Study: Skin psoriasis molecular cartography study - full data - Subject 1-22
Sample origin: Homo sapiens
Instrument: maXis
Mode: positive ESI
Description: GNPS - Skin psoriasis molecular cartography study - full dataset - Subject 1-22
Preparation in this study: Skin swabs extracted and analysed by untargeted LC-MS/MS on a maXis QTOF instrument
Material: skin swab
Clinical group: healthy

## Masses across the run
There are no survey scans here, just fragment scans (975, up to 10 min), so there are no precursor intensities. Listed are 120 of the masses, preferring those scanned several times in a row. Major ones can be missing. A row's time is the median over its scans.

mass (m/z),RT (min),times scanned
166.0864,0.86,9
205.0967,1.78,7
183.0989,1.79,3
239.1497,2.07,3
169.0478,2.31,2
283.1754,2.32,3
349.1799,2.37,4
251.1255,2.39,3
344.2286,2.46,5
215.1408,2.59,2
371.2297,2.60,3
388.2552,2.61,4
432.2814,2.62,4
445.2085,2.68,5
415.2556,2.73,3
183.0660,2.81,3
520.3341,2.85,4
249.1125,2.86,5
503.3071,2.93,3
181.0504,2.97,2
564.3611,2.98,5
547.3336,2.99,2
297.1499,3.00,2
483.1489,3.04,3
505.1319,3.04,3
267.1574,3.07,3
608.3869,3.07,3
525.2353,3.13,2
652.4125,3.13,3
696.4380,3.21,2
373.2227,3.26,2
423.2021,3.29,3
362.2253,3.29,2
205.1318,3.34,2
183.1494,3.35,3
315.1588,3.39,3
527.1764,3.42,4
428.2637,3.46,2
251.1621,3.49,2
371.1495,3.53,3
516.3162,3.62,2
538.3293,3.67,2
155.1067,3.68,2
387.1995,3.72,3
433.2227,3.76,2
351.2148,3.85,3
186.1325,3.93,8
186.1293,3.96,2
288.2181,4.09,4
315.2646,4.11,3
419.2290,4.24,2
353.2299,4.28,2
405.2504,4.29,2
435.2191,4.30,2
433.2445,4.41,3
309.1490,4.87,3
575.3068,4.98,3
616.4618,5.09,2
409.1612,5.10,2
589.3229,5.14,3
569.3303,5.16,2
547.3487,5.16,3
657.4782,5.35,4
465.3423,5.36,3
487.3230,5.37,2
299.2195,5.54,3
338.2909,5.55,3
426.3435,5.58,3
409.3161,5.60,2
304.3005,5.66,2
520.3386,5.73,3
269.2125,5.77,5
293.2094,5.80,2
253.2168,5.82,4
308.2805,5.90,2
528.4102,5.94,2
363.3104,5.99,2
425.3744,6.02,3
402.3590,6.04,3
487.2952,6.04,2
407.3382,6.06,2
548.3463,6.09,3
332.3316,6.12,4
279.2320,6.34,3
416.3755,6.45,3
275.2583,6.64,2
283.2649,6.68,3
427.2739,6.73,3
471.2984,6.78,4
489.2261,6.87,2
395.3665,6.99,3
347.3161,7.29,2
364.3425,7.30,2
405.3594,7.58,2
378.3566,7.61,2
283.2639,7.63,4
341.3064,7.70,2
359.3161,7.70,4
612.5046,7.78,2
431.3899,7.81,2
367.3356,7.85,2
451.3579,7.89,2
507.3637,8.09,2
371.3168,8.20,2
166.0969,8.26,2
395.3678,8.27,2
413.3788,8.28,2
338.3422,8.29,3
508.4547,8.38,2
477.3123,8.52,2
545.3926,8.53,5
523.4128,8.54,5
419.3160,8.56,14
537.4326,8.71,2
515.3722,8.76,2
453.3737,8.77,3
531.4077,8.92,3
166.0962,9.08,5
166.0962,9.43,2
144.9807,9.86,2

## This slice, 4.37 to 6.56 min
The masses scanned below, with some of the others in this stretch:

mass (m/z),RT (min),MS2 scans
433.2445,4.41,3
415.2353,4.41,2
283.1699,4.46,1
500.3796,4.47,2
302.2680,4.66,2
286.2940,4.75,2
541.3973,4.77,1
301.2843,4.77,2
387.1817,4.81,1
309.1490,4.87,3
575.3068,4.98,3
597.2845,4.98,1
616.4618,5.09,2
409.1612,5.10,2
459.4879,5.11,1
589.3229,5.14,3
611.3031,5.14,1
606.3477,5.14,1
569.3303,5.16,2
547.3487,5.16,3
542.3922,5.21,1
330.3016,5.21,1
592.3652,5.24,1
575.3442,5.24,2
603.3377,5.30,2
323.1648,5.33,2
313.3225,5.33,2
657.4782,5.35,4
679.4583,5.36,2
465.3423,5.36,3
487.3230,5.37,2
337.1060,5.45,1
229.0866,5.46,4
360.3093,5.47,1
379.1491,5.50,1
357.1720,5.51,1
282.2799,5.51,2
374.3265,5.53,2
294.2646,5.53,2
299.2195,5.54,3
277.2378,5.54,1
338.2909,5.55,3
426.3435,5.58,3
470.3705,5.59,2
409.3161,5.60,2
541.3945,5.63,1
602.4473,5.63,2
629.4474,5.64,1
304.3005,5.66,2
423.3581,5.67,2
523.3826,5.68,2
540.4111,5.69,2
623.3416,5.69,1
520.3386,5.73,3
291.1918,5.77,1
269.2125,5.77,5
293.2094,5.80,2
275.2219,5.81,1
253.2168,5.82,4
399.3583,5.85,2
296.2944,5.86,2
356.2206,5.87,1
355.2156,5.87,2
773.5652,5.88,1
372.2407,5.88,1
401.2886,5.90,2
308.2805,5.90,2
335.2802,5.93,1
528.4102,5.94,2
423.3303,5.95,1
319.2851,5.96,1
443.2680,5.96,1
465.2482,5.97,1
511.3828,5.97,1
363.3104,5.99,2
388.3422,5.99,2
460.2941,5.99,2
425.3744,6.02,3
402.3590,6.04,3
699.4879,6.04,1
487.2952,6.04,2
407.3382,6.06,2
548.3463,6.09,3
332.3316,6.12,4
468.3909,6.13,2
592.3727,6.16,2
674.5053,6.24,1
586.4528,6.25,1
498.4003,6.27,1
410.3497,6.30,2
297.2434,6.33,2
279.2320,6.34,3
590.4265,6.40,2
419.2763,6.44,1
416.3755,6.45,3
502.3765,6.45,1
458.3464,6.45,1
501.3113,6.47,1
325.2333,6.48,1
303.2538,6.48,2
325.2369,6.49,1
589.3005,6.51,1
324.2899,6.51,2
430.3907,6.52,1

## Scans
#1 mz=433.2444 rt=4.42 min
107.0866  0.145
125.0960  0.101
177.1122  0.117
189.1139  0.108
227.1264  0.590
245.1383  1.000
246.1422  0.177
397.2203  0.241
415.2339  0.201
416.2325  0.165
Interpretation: Ion formula probably C21H37O9+.
Fragment ions:
  415.2339: C21H35O8+ loss of H2O
  397.2203: C21H33O7+ loss of 2 H2O
  245.1383: C12H21O5+
  227.1264: C12H19O4+
  177.1122: C8H17O4+
  125.0960: C8H13O+
  107.0866: C8H11+

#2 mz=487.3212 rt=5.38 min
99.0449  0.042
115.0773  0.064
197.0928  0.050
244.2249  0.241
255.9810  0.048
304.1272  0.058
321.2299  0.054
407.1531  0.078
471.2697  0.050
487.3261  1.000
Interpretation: Ion formula probably C24H48NaO8+. Another ion of the same compound would help confirm this.

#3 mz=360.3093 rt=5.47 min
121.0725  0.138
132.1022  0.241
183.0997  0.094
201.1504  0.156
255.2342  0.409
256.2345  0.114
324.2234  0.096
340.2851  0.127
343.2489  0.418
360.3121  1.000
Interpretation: Ion formula C20H42NO4+; adduct and structure open. This scan alone may not settle the call.

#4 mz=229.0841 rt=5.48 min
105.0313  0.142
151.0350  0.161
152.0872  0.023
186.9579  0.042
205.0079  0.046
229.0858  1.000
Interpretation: Ion formula probably C14H13O3+. This scan alone may not settle the call.

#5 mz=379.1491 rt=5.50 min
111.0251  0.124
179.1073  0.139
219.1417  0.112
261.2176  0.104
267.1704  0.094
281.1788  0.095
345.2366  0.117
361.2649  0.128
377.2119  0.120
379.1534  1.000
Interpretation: Ion formula probably C21H24NaO5+. Another ion of the same compound would help confirm this.

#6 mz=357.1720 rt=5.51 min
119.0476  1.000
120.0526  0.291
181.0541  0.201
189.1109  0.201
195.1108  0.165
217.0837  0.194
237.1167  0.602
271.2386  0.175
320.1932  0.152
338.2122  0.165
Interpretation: Ion formula probably C21H25O5+. This scan alone may not settle the call. Some main peaks are unassigned, so the spectrum may be mixed.

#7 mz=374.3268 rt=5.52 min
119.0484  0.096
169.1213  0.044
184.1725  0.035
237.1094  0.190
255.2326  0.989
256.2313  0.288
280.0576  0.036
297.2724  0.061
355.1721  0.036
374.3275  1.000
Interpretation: Ion formula probably C21H44NO4+. This scan alone may not settle the call.
Fragment ions:
  374.3275: C21H44NO4+ (precursor)
  255.2326: C16H31O2+
  169.1213: C10H17O2+
  119.0484: C8H7O+

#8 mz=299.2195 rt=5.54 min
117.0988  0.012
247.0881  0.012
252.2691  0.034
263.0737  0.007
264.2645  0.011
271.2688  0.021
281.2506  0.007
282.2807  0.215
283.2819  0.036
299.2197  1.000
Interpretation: Ion formula probably C17H31O4+. This scan alone may not settle the call.

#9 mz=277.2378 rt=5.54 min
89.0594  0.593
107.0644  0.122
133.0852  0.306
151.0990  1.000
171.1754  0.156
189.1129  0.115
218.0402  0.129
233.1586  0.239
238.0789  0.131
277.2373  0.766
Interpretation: Ion formula probably C15H33O4+.

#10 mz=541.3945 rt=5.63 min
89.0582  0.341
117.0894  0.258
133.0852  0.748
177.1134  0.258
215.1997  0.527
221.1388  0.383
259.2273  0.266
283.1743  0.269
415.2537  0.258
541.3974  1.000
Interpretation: Ion formula probably C27H57O10+.
Chance of each structure for C27H56O10 [M+H]+:
  CCCCCCCCCOCCOCCOCCOCCOCCOCCOCCOCCOCCO: 0.10
  other: 0.90
Fragment ions:
  541.3974: C27H57O10+ (precursor)
  415.2537: C18H39O10+
  283.1743: C12H27O7+
  259.2273: C15H31O3+
  221.1388: C10H21O5+
  215.1997: C13H27O2+
  177.1134: C8H17O4+
  133.0852: C6H13O3+

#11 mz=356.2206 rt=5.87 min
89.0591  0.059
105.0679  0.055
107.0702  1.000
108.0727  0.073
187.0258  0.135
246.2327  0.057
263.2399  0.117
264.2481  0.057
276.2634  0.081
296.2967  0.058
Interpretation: Ion formula probably C22H30NO3+.
Fragment ions:
  107.0702: C4H11O3+

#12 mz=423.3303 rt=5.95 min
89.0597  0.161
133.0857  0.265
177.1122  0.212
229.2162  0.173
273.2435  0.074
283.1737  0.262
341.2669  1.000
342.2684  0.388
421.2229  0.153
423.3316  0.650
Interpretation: Tentatively CCCCCCCCCCOCCOCCOCCOCCOCCOCCO or a related isomer (C22H46O7, [M+H]+).
Fragment ions:
  423.3316: C22H47O7+ (precursor)
  341.2669: C20H37O4+
  283.1737: C12H27O7+
  273.2435: C16H33O3+
  229.2162: C14H29O2+
  177.1122: C8H17O4+
  133.0857: C6H13O3+
  89.0597: C4H9O2+

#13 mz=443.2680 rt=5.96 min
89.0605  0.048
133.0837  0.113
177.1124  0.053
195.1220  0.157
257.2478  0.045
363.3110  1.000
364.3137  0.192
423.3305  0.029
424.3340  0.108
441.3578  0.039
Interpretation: Tentatively CCCCCCCCCCCCOCCOCCOCCOCCOS(=O)(=O)O or a related isomer (C20H42O8S, [M+H]+). This scan alone may not settle the call.
Fragment ions:
  363.3110: C20H43O5+ loss of SO3
  257.2478: C16H33O2+
  195.1220: C8H19O5+
  177.1124: C8H17O4+
  89.0605: C4H9O2+

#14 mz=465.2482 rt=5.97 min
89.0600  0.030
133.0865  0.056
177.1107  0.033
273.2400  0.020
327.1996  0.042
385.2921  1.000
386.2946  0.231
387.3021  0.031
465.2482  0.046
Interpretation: Appears at about the same time as scan 13, and the two masses fit one molecule, C20H42O8S, as [M+H]+ there and [M+Na]+ here. The ion is then C20H42NaO8S+.
Chance of each structure for C20H42O8S [M+Na]+:
  CCCCCCCCCCCCOCCOCCOCCOCCOS(=O)(=O)O: 0.23
  other: 0.77
Fragment ions:
  465.2482: C20H42NaO8S+ (precursor)
  385.2921: C20H42NaO5+ loss of SO3
  133.0865: C6H13O3+

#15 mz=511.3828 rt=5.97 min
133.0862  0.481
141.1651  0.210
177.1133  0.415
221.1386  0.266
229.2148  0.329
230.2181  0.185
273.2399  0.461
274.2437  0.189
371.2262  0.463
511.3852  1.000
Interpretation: Ion C26H55O9+, likely [M+H]+ of C26H54O9; structure open.
Chance of each structure for C26H54O9 [M+H]+:
  CCCCCCCCCCOCCOCCOCCOCCOCCOCCOCCOCCO: 0.27
  other: 0.73
Fragment ions:
  511.3852: C26H55O9+ (precursor)
  371.2262: C16H35O9+
  229.2148: C14H29O2+
  221.1386: C10H21O5+
  177.1133: C8H17O4+
  133.0862: C6H13O3+

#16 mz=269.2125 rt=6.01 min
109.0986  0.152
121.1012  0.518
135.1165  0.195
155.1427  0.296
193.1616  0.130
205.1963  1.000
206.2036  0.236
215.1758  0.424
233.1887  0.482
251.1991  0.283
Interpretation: Ion formula C16H29O3+; adduct and structure open.
Fragment ions:
  251.1991: C16H27O2+ loss of H2O
  233.1887: C16H25O+ loss of 2 H2O
  205.1963: C15H25+ loss of CH2O2 + H2O
  155.1427: C10H19O+
  135.1165: C10H15+
  121.1012: C9H13+

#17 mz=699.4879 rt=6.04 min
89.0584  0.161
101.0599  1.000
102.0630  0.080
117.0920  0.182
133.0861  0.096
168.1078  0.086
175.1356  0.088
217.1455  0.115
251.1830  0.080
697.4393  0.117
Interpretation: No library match. No confident formula. Low-mass fragments fit 117.0920 C6H13O2+, 89.0584 C4H9O2+. Possible markers: 89.0584 (polyethylene glycol unit).

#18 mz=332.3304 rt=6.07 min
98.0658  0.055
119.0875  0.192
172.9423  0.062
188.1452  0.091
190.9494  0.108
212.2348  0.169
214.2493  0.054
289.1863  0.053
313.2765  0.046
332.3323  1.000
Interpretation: Ion formula probably C23H42N+.

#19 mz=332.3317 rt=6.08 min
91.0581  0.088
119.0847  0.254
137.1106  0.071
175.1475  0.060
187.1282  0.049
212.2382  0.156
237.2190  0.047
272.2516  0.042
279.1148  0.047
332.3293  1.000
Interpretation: Tentatively Benzyl-dimethyl-tetradecylammonium, CCCCCCCCCCCCCC[N+](C)(C)Cc1ccccc1 or a related isomer (C23H42N, [M]+).

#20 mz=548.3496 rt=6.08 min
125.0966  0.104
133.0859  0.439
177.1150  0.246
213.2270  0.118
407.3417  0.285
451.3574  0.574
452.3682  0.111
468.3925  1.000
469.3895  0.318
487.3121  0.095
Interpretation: Ion formula probably C24H54NO10S+. This scan alone may not settle the call.

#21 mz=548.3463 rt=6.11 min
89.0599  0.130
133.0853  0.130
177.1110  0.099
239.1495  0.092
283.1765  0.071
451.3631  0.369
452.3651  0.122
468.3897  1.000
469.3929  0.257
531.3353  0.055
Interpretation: Ion formula probably C24H54NO10S+.

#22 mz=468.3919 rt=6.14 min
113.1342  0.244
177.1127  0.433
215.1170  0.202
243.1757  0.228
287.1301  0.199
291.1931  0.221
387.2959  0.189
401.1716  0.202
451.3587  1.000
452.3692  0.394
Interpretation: Ion formula probably C24H54NO7+. This scan alone may not settle the call.

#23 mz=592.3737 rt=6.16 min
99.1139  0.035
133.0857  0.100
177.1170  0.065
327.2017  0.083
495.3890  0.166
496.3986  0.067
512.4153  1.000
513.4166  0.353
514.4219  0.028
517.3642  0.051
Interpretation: Ion formula probably C26H58NO11S+.

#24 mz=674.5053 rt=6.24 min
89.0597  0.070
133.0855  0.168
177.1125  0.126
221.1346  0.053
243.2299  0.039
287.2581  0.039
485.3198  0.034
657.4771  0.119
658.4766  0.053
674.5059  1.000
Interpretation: Ion formula C33H72NO12+; adduct and structure open.
Fragment ions:
  674.5059: C33H72NO12+ (precursor)
  658.4766: C32H68NO12+ loss of CH4
  657.4771: C33H69O12+ loss of NH3
  287.2581: C17H35O3+
  243.2299: C15H31O2+
  177.1125: C8H17O4+
  133.0855: C6H13O3+
  89.0597: C4H9O2+

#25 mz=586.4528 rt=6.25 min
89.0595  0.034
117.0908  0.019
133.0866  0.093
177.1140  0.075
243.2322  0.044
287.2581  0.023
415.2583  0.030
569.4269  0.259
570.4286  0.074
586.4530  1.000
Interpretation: Ion formula C29H64NO10+; adduct and structure open.
Fragment ions:
  586.4530: C29H64NO10+ (precursor)
  569.4269: C29H61O10+ loss of NH3
  287.2581: C17H35O3+
  243.2322: C15H31O2+
  177.1140: C11H15NO+•
  133.0866: C6H13O3+
  117.0908: C6H13O2+
  89.0595: C4H9O2+

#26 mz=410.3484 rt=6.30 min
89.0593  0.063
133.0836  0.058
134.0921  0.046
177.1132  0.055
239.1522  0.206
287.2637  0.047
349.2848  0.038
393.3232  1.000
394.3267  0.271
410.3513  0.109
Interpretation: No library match. No confident formula. Mass differences fit NH3 to 393.3232. Low-mass fragments fit 89.0593 C4H9O2+.

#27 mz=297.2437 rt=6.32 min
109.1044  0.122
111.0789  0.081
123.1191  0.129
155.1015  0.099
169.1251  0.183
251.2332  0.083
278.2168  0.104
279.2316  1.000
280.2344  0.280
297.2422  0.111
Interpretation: Ion C18H33O3+, likely [M+H]+ of C18H32O3; structure open.
Fragment ions:
  297.2422: C18H33O3+ (precursor)
  279.2316: C18H31O2+ loss of H2O

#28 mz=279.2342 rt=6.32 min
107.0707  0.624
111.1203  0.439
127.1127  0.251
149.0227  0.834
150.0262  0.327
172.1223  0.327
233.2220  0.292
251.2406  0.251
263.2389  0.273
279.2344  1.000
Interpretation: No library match. No confident formula. Mass differences fit CO to 251.2406. Low-mass fragments fit 127.1127 C8H15O+.

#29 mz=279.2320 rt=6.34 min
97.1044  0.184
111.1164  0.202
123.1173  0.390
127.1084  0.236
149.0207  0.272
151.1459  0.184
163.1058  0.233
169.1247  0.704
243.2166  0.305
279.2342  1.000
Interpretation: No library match. No confident formula. Low-mass fragments fit 123.1173 C9H15+, 111.1164 C8H15+.

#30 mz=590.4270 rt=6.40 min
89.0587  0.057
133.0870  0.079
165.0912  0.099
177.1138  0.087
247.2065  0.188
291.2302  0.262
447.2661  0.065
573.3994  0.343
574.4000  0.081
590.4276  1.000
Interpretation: Ion formula probably C31H60NO9+. Likely class: Phenol ethers.
Fragment ions:
  590.4276: C31H60NO9+ (precursor)
  573.3994: C31H57O9+ loss of NH3
  291.2302: C19H31O2+
  247.2065: C17H27O+
  165.0912: C10H13O2+

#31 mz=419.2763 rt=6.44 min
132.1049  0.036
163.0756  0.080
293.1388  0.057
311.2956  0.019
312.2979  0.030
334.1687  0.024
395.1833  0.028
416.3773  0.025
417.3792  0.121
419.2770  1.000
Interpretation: Ion formula C23H40NaO5+; adduct and structure open. Another ion of the same compound would help confirm this.

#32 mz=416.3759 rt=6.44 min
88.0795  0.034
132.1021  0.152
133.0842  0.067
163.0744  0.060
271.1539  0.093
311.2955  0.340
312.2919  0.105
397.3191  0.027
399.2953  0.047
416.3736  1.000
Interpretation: Ion C24H50NO4+, likely [M+H]+ of C24H49NO4; structure open. Likely class: Fatty Acyls. This scan alone may not settle the call.
Chance of each structure for C24H49NO4 [M+H]+:
  CCCCCCCCCCCCCCCCCC(=O)OCCN(CCO)CCO: 0.28
  other: 0.72
Fragment ions:
  416.3736: C24H50NO4+ (precursor)
  312.2919: C19H38NO2+
  311.2955: C20H39O2+
  132.1021: C6H14NO2+

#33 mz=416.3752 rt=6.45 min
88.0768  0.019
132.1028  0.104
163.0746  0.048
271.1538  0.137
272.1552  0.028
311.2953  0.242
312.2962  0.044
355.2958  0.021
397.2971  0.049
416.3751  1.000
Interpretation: Ion C24H50NO4+, likely [M+H]+ of C24H49NO4; structure open. This scan alone may not settle the call.
Chance of each structure for C24H49NO4 [M+H]+:
  CCCCCCCCCCCCCCCCCC(=O)OCCN(CCO)CCO: 0.28
  other: 0.72
Fragment ions:
  416.3751: C24H50NO4+ (precursor)
  311.2953: C20H39O2+
  132.1028: C6H14NO2+
  88.0768: C4H10NO+

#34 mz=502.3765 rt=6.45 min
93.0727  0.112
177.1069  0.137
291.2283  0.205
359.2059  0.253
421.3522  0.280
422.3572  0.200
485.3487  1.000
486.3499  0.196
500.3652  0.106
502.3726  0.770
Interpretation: Ion formula probably C27H52NO7+. This scan alone may not settle the call.
Chance of each structure for C27H48O7 [M+NH4]+:
  CCCCCCCCCc1ccc(OCCOCCOCCOCCOCCOCCO)cc1: 0.28
  CCCCCCCCCc1ccccc1OCCOCCOCCOCCOCCOCCO: 0.20
  other: 0.52
Fragment ions:
  502.3726: C27H52NO7+ (precursor)
  485.3487: C27H49O7+ loss of NH3
  421.3522: C23H49O6+ loss of C4H3NO
  359.2059: C18H31O7+

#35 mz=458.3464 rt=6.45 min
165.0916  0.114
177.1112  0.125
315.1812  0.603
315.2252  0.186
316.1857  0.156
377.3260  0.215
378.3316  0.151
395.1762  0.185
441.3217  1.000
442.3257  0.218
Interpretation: Ion C25H48NO6+, likely [M+NH4]+ of C25H44O6; structure open. Likely class: Benzene and substituted derivatives. This scan alone may not settle the call.
Chance of each structure for C25H44O6 [M+NH4]+:
  CCCCCCC(C)(C)c1ccc(OCCOCCOCCOCCOCCO)cc1: 0.40
  CCCCCCCCCc1ccc(OCCOCCOCCOCCOCCO)cc1: 0.05
  CCC(C)CCC(CC)c1ccc(OCCOCCOCCOCCOCCO)cc1: 0.03
  CCCCCC(C)(CC)c1ccc(OCCOCCOCCOCCOCCO)cc1: 0.03
  other: 0.49
Fragment ions:
  441.3217: C25H45O6+ loss of NH3
  377.3260: C21H45O5+ loss of C4H3NO
  315.1812: C16H27O6+
  165.0916: C10H13O2+

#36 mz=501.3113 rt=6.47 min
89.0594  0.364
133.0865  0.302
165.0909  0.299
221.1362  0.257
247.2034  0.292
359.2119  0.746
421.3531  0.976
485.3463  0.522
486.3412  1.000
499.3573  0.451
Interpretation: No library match. No confident formula. Mass differences fit SO3 to 421.3531. Low-mass fragments fit 133.0865 C6H13O3+, 89.0594 C4H9O2+. Possible markers: 133.0865 (polyethylene glycol unit), 89.0594 (polyethylene glycol unit).

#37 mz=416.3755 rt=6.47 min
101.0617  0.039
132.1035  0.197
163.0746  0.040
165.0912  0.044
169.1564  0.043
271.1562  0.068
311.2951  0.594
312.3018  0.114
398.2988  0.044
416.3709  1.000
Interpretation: Ion formula C24H50NO4+; adduct and structure open. This scan alone may not settle the call.
Fragment ions:
  416.3709: C24H50NO4+ (precursor)
  311.2951: C20H39O2+
  165.0912: C10H13O2+

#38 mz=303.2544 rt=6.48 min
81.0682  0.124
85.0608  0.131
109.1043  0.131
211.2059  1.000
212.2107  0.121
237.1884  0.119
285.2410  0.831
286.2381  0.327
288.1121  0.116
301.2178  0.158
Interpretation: Likely the lipid MG 14:0 (C17H34O4, [M+H]+). This scan alone may not settle the call.
Fragment ions:
  285.2410: C17H33O3+ loss of H2O
  211.2059: C14H27O+ loss of C3H8O3

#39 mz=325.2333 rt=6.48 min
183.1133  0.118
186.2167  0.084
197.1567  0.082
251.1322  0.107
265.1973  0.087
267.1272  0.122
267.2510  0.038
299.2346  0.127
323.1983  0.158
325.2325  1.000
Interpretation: Appears at about the same time as scan 38, and the two masses fit one molecule, C17H34O4, as [M+H]+ there and [M+Na]+ here. So this ion is probably C17H34NaO4+.

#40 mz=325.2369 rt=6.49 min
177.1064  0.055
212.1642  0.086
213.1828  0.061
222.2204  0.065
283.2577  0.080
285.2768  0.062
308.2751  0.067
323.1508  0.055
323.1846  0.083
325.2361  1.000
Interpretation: Elutes with scan 38, and the two masses fit one molecule, C17H34O4, as [M+H]+ there and [M+Na]+ here. So this ion is probably C17H34NaO4+.

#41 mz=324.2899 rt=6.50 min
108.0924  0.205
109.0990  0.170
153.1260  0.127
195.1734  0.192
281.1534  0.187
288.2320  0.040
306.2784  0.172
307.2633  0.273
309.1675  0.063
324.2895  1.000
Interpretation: Ion formula C20H38NO2+; adduct and structure open.
Fragment ions:
  324.2895: C20H38NO2+ (precursor)
  307.2633: C20H35O2+ loss of NH3
  306.2784: C20H36NO+ loss of H2O
  195.1734: C13H23O+
  153.1260: C10H17O+

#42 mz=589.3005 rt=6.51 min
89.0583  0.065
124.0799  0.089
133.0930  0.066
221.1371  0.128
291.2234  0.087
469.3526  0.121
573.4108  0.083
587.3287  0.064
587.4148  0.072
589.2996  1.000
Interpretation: Ion formula probably C33H41N4O6+. This spectrum alone may not be enough to confirm it.

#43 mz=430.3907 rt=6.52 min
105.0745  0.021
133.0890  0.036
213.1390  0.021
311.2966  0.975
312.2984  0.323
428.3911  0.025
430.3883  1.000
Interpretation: Tentatively bis(2-hydroxyethyl)-methyl-(2-octadecanoyloxyethyl)azanium, CCCCCCCCCCCCCCCCCC(=O)OCC[N+](C)(CCO)CCO or a related isomer (C25H52NO4, [M]+).
Fragment ions:
  430.3883: C25H52NO4+ (precursor)
  311.2966: C20H39O2+

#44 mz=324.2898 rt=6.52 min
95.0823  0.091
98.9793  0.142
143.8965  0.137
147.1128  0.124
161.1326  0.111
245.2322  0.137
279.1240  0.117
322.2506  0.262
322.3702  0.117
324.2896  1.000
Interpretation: Ion formula probably C20H38NO2+.

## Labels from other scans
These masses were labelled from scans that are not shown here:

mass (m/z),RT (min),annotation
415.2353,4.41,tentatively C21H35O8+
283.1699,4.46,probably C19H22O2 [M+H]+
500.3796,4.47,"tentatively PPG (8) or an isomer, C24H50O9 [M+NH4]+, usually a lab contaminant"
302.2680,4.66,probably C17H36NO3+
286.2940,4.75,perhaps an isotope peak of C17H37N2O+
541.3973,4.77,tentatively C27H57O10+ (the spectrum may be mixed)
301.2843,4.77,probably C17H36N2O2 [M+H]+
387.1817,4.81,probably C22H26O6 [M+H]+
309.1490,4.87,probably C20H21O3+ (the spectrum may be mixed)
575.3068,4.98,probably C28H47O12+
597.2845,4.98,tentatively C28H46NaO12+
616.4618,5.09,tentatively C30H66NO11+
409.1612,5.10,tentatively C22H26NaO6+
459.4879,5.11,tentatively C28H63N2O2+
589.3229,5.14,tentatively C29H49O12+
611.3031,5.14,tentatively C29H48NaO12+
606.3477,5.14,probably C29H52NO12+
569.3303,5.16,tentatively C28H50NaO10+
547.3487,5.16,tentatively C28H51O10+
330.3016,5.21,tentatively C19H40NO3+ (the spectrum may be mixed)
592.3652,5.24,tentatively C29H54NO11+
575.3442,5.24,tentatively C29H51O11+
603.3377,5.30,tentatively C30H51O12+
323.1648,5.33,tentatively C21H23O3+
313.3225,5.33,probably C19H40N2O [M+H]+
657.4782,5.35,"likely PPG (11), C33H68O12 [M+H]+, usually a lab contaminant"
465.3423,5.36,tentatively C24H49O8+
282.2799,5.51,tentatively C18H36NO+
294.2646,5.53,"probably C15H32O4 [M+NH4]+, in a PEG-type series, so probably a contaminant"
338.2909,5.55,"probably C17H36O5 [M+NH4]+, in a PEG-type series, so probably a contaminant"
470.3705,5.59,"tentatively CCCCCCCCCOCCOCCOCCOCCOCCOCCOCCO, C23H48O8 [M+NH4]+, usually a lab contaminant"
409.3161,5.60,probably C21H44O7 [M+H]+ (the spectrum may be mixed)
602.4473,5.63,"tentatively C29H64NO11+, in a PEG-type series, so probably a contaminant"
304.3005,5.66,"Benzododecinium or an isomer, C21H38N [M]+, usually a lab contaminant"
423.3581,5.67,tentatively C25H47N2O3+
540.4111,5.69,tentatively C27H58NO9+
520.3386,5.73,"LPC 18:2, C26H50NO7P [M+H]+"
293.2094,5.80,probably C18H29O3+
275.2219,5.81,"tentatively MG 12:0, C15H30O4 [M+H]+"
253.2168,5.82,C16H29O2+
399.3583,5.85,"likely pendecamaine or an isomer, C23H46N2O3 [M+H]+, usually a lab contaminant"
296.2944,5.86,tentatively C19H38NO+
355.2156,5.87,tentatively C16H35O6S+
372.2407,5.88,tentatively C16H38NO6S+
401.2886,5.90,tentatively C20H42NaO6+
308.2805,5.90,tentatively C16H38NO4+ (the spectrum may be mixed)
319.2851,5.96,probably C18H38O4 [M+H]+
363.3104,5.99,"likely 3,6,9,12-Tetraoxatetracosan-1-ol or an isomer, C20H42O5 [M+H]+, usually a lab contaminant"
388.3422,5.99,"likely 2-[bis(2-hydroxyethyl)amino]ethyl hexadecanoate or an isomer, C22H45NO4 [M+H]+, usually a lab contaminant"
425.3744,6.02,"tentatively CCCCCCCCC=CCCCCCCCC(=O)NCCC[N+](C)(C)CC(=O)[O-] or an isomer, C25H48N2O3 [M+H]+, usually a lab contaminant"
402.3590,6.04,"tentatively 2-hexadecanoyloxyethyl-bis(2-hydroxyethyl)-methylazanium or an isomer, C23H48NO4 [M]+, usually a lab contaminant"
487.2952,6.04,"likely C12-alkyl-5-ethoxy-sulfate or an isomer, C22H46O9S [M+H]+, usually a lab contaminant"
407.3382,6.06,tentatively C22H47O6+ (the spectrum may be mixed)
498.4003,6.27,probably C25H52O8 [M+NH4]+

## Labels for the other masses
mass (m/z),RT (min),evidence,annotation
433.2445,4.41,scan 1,tentatively C21H37O9+
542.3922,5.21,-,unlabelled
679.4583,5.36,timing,"probably [M+Na]+ of the molecule that gives 657.4782 (likely PPG (11)), usually a lab contaminant"
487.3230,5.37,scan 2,tentatively C24H48NaO8+
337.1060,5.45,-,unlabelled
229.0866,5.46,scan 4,tentatively C14H13O3+
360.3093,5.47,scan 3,probably C20H42NO4+
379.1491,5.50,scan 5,tentatively C21H24NaO5+
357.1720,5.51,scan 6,tentatively C21H25O5+ (the spectrum may be mixed)
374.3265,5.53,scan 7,tentatively C21H44NO4+
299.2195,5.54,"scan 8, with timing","tentatively C17H31O4+, though it may just be [M+Na]+ of the molecule that gives 294.2646 (C15H32O4)"
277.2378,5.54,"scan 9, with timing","probably [M+H]+ of the molecule that gives 294.2646 (C15H32O4), in a PEG-type series, so probably a contaminant"
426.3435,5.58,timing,probably [M+NH4]+ of the molecule that gives 409.3161 (C21H44O7)
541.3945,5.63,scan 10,tentatively C27H57O10+
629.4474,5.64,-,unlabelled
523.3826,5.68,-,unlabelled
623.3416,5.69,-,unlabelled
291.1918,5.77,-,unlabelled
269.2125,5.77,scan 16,C16H29O3+
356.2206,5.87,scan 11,tentatively C22H30NO3+
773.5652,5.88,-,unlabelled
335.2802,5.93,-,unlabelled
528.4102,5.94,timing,probably [M+NH4]+ of the molecule that gives 511.3828 (C26H54O9)
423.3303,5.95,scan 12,"tentatively CCCCCCCCCCOCCOCCOCCOCCOCCOCCO or an isomer, C22H46O7 [M+H]+, usually a lab contaminant"
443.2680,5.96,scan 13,"tentatively CCCCCCCCCCCCOCCOCCOCCOCCOS(=O)(=O)O or an isomer, C20H42O8S [M+H]+, usually a lab contaminant"
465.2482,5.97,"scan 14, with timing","probably [M+Na]+ of the molecule that gives 443.2680 (tentatively CCCCCCCCCCCCOCCOCCOCCOCCOS(=O)(=O)O or an isomer), usually a lab contaminant"
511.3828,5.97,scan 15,probably C26H54O9 [M+H]+
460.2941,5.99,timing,"probably [M+NH4]+ of the molecule that gives 443.2680 (tentatively CCCCCCCCCCCCOCCOCCOCCOCCOS(=O)(=O)O or an isomer), usually a lab contaminant"
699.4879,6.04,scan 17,unlabelled
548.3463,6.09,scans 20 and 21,tentatively C24H54NO10S+
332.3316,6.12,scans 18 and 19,"tentatively Benzyl-dimethyl-tetradecylammonium or an isomer, C23H42N [M]+, usually a lab contaminant"
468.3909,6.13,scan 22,tentatively C24H54NO7+
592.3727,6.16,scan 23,tentatively C26H58NO11S+
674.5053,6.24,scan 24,C33H72NO12+
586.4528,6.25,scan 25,C29H64NO10+
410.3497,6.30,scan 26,unlabelled
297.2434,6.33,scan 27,probably C18H32O3 [M+H]+
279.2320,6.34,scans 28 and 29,unlabelled
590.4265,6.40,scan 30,tentatively C31H60NO9+
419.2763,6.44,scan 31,probably C23H40NaO5+
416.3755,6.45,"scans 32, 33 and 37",probably C24H49NO4 [M+H]+
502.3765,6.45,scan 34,tentatively C27H52NO7+
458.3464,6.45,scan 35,probably C25H44O6 [M+NH4]+
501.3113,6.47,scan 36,unlabelled
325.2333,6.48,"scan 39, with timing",probably [M+Na]+ of the molecule that gives 303.2538 (likely MG 14:0)
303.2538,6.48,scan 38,"likely MG 14:0, C17H34O4 [M+H]+"
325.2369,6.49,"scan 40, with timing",probably [M+Na]+ of the molecule that gives 303.2538 (likely MG 14:0)
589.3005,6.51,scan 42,tentatively C33H41N4O6+
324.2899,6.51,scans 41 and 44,C20H38NO2+
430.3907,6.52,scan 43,"tentatively bis(2-hydroxyethyl)-methyl-(2-octadecanoyloxyethyl)azanium or an isomer, C25H52NO4 [M]+, usually a lab contaminant"

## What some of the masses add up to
- At 5.35 min, 2 masses probably come from one molecule, likely PPG (11) (C33H68O12), usually a lab contaminant: 657.4782 [M+H]+ and 679.4583 [M+Na]+.
- At 5.53 min, 2 masses probably come from one molecule, C15H32O4, in a PEG-type series, so probably a contaminant: 294.2646 [M+NH4]+ and 277.2378 [M+H]+.
- At 5.60 min, 2 masses probably come from one molecule, C21H44O7: 409.3161 [M+H]+ and 426.3435 [M+NH4]+.
- At 5.96 min, 3 masses probably come from one molecule, tentatively CCCCCCCCCCCCOCCOCCOCCOCCOS(=O)(=O)O or an isomer (C20H42O8S), usually a lab contaminant: 443.2680 [M+H]+, 465.2482 [M+Na]+ and 460.2941 [M+NH4]+.
- At 5.97 min, 2 masses probably come from one molecule, C26H54O9: 511.3828 [M+H]+ and 528.4102 [M+NH4]+.
- At 6.48 min, 3 masses probably come from one molecule, likely MG 14:0 (C17H34O4): 303.2538 [M+H]+, 325.2333 [M+Na]+ and 325.2369 [M+Na]+.